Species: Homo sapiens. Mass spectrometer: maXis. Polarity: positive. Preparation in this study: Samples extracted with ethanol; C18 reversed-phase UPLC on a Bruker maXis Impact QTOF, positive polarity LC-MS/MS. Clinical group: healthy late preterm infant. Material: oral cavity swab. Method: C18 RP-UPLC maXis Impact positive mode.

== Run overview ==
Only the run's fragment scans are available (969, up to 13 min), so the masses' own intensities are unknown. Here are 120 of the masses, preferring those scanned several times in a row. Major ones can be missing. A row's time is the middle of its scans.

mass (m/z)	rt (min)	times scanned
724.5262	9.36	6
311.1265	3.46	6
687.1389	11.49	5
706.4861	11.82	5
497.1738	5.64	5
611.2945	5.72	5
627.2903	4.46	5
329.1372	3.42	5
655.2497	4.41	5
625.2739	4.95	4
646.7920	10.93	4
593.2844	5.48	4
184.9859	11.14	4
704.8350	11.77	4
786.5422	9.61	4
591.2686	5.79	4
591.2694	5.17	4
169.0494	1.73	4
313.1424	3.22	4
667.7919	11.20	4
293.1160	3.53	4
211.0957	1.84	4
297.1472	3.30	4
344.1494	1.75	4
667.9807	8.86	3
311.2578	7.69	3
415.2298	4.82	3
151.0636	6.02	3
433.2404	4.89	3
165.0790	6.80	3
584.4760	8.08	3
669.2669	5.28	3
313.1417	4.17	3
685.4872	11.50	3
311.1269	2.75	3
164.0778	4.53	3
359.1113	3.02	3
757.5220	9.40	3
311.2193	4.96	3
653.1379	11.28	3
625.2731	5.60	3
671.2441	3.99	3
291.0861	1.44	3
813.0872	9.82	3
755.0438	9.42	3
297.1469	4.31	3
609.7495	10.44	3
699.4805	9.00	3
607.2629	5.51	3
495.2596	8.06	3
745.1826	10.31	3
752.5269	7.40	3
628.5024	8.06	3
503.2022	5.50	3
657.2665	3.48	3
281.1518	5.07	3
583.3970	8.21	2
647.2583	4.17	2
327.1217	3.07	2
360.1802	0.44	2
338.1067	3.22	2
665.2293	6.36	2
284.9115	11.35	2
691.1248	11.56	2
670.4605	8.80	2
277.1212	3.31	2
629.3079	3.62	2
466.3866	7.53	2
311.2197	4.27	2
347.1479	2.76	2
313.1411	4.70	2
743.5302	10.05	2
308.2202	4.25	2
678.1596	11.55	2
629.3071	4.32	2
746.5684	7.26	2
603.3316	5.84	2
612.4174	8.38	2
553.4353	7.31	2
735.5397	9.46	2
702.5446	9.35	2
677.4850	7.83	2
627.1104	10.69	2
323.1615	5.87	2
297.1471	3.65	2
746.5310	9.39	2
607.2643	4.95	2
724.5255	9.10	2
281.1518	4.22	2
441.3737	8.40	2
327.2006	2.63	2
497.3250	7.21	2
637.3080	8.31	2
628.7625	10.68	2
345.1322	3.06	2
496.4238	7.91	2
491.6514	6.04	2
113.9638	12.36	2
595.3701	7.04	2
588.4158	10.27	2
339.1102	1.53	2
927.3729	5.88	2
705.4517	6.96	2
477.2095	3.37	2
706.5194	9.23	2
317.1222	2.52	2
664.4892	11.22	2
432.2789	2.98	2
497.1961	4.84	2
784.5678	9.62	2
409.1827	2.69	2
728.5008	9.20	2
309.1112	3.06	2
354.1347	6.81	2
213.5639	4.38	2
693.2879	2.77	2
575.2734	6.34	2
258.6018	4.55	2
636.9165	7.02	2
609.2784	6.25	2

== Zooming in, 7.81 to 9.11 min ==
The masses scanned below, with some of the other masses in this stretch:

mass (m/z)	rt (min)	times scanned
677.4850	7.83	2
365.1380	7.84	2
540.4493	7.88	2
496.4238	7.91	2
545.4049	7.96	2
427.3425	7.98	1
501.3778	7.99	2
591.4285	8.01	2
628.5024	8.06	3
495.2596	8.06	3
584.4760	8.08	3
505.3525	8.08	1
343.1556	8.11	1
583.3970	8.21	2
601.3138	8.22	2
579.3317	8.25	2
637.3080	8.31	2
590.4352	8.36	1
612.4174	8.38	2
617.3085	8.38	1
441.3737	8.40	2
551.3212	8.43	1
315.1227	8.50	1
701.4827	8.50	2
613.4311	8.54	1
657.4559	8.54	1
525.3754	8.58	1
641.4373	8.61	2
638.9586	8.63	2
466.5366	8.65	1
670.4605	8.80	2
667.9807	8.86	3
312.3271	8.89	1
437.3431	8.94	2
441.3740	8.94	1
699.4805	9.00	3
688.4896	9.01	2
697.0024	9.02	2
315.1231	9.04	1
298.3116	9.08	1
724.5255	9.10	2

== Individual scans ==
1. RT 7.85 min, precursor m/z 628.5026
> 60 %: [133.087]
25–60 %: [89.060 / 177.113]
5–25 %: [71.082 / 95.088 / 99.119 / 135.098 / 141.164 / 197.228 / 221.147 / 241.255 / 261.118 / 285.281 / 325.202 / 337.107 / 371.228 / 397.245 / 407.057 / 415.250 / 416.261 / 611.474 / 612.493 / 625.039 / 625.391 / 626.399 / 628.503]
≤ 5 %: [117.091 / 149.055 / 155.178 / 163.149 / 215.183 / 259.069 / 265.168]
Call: Best ion formula, uncertain: C32H70NO10+. This scan alone may not settle the call. Confidence 0.73.
Assigned peaks:
89.060 C4H9O2+
117.091 C6H13O2+
133.087 C6H13O3+
141.164 C10H21+
155.178 C11H23+
163.149 C12H19+
177.113 C8H17O4+
197.228 C14H29+
285.281 C18H37O2+
325.202 C18H29O5+
371.228 C16H35O9+
415.250 C18H39O10+
611.474 C32H67O10+
628.503 C32H70NO10+ (precursor)
Possible structures for C32H66O10 [M+NH4]+ (probability):
30% CCCCCCCCCCCCCCOCCOCCOCCOCCOCCOCCOCCOCCOCCO
4% CCCCCCCCOCCOCCOCCOCCOCCOCCOCCOCCOCCOCCCCCC
3% CCCCCCCOCCOCCOCCOCCOCCOCCOCCOCCOCCOCCCCCCC
63% something else

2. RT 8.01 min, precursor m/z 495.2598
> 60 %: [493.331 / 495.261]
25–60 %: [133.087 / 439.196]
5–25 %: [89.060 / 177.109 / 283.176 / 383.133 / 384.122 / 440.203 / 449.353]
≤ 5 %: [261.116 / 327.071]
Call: Neutral losses: C4H8 to 439.196. By mass alone: 89.060 C4H9O2+.

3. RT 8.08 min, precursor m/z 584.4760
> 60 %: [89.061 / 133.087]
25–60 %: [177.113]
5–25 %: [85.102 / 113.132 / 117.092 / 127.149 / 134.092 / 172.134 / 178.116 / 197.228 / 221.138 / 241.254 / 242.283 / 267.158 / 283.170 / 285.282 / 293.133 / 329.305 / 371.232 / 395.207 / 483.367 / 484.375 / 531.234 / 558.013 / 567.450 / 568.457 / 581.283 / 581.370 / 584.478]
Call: [M+NH4]+ of C30H62O9; a weak lead is CCCCCCCCCCCCCCOCCOCCOCCOCCOCCOCCOCCOCCO or something close to it. This scan alone may not settle the call. Confidence 0.52.
Assigned peaks:
85.102 C6H13+
89.061 C4H9O2+
113.132 C8H17+
117.092 C6H13O2+
127.149 C9H19+
133.087 C6H13O3+
172.134 C9H18NO2+
177.113 C8H17O4+
197.228 C14H29+
221.138 C10H21O5+
241.254 C16H33O+
242.283 C16H36N+
267.158 C15H23O4+
285.282 C18H37O2+
567.450 C30H63O9+
584.478 C30H66NO9+ (precursor)

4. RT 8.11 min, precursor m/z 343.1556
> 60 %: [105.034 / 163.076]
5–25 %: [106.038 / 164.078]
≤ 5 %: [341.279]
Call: Tentatively Di(propylene glycol) dibenzoate, CC(COCC(C)OC(=O)c1ccccc1)OC(=O)c1ccccc1 (C20H22O5, [M+H]+). Confidence 0.61.
Assigned peaks:
105.034 C7H5O+
163.076 C10H11O2+
Possible structures for C20H22O5 [M+H]+ (probability):
61% Di(propylene glycol) dibenzoate, CC(COCC(C)OC(=O)c1ccccc1)OC(=O)c1ccccc1
11% 2-(2-benzoyloxypropoxy)propyl benzoate, CC(COC(=O)c1ccccc1)OCC(C)OC(=O)c1ccccc1
10% 3-(3-benzoyloxypropoxy)propyl benzoate, O=C(OCCCOCCCOC(=O)c1ccccc1)c1ccccc1
9% 2-(1-benzoyloxypropan-2-yloxy)propyl benzoate, CC(COC(=O)c1ccccc1)OC(C)COC(=O)c1ccccc1
9% something else

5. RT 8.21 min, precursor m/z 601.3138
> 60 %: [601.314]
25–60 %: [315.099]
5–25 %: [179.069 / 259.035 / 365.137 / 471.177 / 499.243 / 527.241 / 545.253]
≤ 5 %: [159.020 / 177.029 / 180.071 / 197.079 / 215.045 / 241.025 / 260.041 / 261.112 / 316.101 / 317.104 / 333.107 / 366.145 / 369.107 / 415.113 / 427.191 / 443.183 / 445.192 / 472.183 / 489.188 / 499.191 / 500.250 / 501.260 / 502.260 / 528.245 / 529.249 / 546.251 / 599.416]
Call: Ion C28H51NaO10P+, likely [M+Na]+ of C28H51O10P; structure open. This scan alone may not settle the call. Confidence 0.78.
Assigned peaks:
177.029 C4H11NaO4P+
445.192 C19H35NaO8P+
471.177 C20H33NaO9P+
527.241 C24H41NaO9P+
545.253 C24H43NaO10P+
601.314 C28H51NaO10P+ (precursor)

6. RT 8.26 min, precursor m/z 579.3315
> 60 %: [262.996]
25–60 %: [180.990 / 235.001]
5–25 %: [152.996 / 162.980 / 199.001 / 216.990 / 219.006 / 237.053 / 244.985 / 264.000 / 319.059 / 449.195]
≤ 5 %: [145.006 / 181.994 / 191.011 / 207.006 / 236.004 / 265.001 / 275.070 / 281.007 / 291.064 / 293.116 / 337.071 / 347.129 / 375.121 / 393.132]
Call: Appears at about the same time as scan 5, and the two masses fit one molecule, C28H51O10P, as [M+Na]+ there and [M+H]+ here. The ion is then C28H52O10P+.
Assigned peaks:
152.996 C3H6O5P+
162.980 C4H4O5P+
180.990 C4H6O6P+
216.990 C7H6O6P+
244.985 C8H6O7P+
393.132 C16H26O9P+
449.195 C20H34O9P+
Possible structures for C28H51O10P [M+H]+ (probability):
13% CCCCOC(=O)CC(C(=O)OCCCC)P(=O)(OCCCC)C(CC(=O)OCCCC)C(=O)OCCCC (in silico)
87% something else

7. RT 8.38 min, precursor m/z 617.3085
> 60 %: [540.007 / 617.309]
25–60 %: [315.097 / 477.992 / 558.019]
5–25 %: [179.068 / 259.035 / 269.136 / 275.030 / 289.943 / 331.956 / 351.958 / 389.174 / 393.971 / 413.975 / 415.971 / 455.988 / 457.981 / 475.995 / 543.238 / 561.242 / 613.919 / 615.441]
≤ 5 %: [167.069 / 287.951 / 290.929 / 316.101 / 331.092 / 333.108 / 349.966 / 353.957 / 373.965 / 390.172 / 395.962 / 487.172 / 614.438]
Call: Best ion formula, uncertain: C28H51NaO11P+. Much of the strong signal is not assigned to this ion.

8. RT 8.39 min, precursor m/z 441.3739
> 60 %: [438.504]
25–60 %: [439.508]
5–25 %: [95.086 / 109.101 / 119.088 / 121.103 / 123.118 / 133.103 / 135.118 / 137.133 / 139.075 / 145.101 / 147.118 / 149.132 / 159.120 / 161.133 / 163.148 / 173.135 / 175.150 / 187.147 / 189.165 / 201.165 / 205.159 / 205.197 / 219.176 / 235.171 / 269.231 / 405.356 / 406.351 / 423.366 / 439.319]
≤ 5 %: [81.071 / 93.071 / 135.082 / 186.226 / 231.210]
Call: The ion is C30H49O2+. This scan alone may not settle the call. Much of the strong signal is not assigned to this ion.

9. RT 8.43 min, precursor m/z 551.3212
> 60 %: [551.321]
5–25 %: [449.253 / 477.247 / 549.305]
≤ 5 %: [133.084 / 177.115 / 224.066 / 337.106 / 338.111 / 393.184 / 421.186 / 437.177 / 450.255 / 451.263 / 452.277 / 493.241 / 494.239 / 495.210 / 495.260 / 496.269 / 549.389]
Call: Best ion formula, uncertain: C28H48NaO9+. Another ion of the same compound would help confirm this. Confidence 0.63.
Assigned peaks:
133.084 C6H13O3+
393.184 C19H30NaO7+
421.186 C20H30NaO8+
437.177 C20H30NaO9+
477.247 C24H38NaO8+
493.241 C24H38NaO9+
495.260 C24H40NaO9+
551.321 C28H48NaO9+ (precursor)

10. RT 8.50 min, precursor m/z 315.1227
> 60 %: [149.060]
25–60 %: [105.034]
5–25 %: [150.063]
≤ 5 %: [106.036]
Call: [M+H]+ of C18H18O5; probably Diethylene glycol dibenzoate, O=C(OCCOCCOC(=O)c1ccccc1)c1ccccc1 or a near isomer. Confidence 0.89.
Assigned peaks:
105.034 C7H5O+
149.060 C9H9O2+
Possible structures for C18H18O5 [M+H]+ (probability):
42% Diethylene glycol dibenzoate, O=C(OCCOCCOC(=O)c1ccccc1)c1ccccc1
58% something else

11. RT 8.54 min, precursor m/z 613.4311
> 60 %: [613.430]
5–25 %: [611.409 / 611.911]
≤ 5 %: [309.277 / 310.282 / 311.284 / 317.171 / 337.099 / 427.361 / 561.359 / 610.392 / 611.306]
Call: The ion is C32H62NaO9+. Another ion of the same compound would help confirm this.

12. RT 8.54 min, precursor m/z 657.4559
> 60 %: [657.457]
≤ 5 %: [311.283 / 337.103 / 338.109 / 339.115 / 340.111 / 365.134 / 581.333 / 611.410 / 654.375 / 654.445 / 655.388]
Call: The ion is C34H66NaO10+. This scan alone may not settle the call.

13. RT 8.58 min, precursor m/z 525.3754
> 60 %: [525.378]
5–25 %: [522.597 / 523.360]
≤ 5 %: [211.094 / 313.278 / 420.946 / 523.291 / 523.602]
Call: Best ion formula, uncertain: C28H54NaO7+. This scan alone may not settle the call.

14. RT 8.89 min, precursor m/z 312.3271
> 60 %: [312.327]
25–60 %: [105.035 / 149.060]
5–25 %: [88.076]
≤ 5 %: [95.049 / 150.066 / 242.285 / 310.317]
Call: The ion is C20H42NO+. This scan alone may not settle the call.

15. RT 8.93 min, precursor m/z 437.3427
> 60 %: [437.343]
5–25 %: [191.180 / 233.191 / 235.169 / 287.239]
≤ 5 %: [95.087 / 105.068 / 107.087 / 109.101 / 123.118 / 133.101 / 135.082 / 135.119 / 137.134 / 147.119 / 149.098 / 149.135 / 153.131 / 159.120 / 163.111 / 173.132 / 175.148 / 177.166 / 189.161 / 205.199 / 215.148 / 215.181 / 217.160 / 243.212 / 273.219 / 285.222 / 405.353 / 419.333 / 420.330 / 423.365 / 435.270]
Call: The ion is C30H45O2+. This scan alone may not settle the call. Confidence 0.98.
Assigned peaks:
95.087 C7H11+
107.087 C8H11+
109.101 C8H13+
123.118 C9H15+
133.101 C10H13+
135.082 C9H11O+
137.134 C10H17+
149.098 C10H13O+
163.111 C11H15O+
173.132 C13H17+
175.148 C13H19+
189.161 C14H21+
191.180 C14H23+
215.181 C16H23+
217.160 C15H21O+
233.191 C16H25O+
235.169 C15H23O2+
243.212 C18H27+
273.219 C19H29O+
285.222 C20H29O+
287.239 C20H31O+
419.333 C30H43O+
437.343 C30H45O2+ (precursor)
Possible structures for C30H44O2 [M+H]+ (probability):
5% CC1CCC2(C)CCC3(C)C(=CC(=O)C4C5(C)C=CC(=O)C(C)(C)C5CCC43C)C2C1C (in silico)
5% CC1(C)CCC2(C)CCC3(C)C(=CC(=O)C4C5(C)C=CC(=O)C(C)(C)C5CCC43C)C2C1 (in silico)
90% something else

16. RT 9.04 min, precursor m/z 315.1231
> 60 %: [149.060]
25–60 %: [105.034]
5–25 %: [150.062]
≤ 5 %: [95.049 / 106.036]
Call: [M+H]+ of C18H18O5; probably Diethylene glycol dibenzoate, O=C(OCCOCCOC(=O)c1ccccc1)c1ccccc1 or a near isomer. Confidence 0.89.
Assigned peaks:
105.034 C7H5O+
149.060 C9H9O2+
Possible structures for C18H18O5 [M+H]+ (probability):
42% Diethylene glycol dibenzoate, O=C(OCCOCCOC(=O)c1ccccc1)c1ccccc1
58% something else

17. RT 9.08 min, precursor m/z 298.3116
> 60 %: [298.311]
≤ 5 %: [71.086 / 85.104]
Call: The ion is C19H40NO+.

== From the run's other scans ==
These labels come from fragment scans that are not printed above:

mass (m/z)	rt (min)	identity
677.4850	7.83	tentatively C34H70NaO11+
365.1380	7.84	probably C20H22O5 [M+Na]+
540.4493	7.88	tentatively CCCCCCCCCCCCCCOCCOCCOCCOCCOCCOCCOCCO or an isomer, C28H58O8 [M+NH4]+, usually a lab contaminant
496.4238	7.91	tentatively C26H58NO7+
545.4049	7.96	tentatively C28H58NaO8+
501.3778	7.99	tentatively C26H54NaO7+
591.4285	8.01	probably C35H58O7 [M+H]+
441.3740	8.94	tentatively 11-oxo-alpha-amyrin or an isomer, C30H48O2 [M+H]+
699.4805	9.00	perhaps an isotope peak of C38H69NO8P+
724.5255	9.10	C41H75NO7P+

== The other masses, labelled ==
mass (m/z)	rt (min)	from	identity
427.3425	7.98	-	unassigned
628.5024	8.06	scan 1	tentatively C32H70NO10+
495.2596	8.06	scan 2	unassigned
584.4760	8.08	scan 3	tentatively CCCCCCCCCCCCCCOCCOCCOCCOCCOCCOCCOCCOCCO or an isomer, C30H62O9 [M+NH4]+, usually a lab contaminant
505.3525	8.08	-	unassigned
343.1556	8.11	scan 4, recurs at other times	tentatively Di(propylene glycol) dibenzoate, C20H22O5 [M+H]+, usually a lab contaminant (perhaps background, or a peak's tail)
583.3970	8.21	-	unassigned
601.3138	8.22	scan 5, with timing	probably [M+Na]+ of the molecule that gives 579.3317 (C28H51O10P)
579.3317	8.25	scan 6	probably C28H51O10P [M+H]+
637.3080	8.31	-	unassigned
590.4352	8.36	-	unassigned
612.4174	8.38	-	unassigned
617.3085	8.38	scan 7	tentatively C28H51NaO11P+ (the spectrum may be mixed)
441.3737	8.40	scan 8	probably C30H49O2+ (the spectrum may be mixed)
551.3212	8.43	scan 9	tentatively C28H48NaO9+
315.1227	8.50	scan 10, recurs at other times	likely Diethylene glycol dibenzoate or an isomer, C18H18O5 [M+H]+, usually a lab contaminant (perhaps background, or a peak's tail)
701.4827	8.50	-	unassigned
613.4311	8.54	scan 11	probably C32H62NaO9+
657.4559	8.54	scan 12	probably C34H66NaO10+
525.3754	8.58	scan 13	tentatively C28H54NaO7+
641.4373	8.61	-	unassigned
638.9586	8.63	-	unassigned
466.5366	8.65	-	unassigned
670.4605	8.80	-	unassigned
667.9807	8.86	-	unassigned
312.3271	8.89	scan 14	probably C20H42NO+
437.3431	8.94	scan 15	probably C30H45O2+
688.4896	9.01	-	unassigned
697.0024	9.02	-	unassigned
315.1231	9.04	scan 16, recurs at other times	likely Diethylene glycol dibenzoate or an isomer, C18H18O5 [M+H]+, usually a lab contaminant (perhaps background, or a peak's tail)
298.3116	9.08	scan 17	probably C19H40NO+

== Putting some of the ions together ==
- At 8.25 min, 2 masses probably come from one molecule, C28H51O10P: 579.3317 [M+H]+ and 601.3138 [M+Na]+.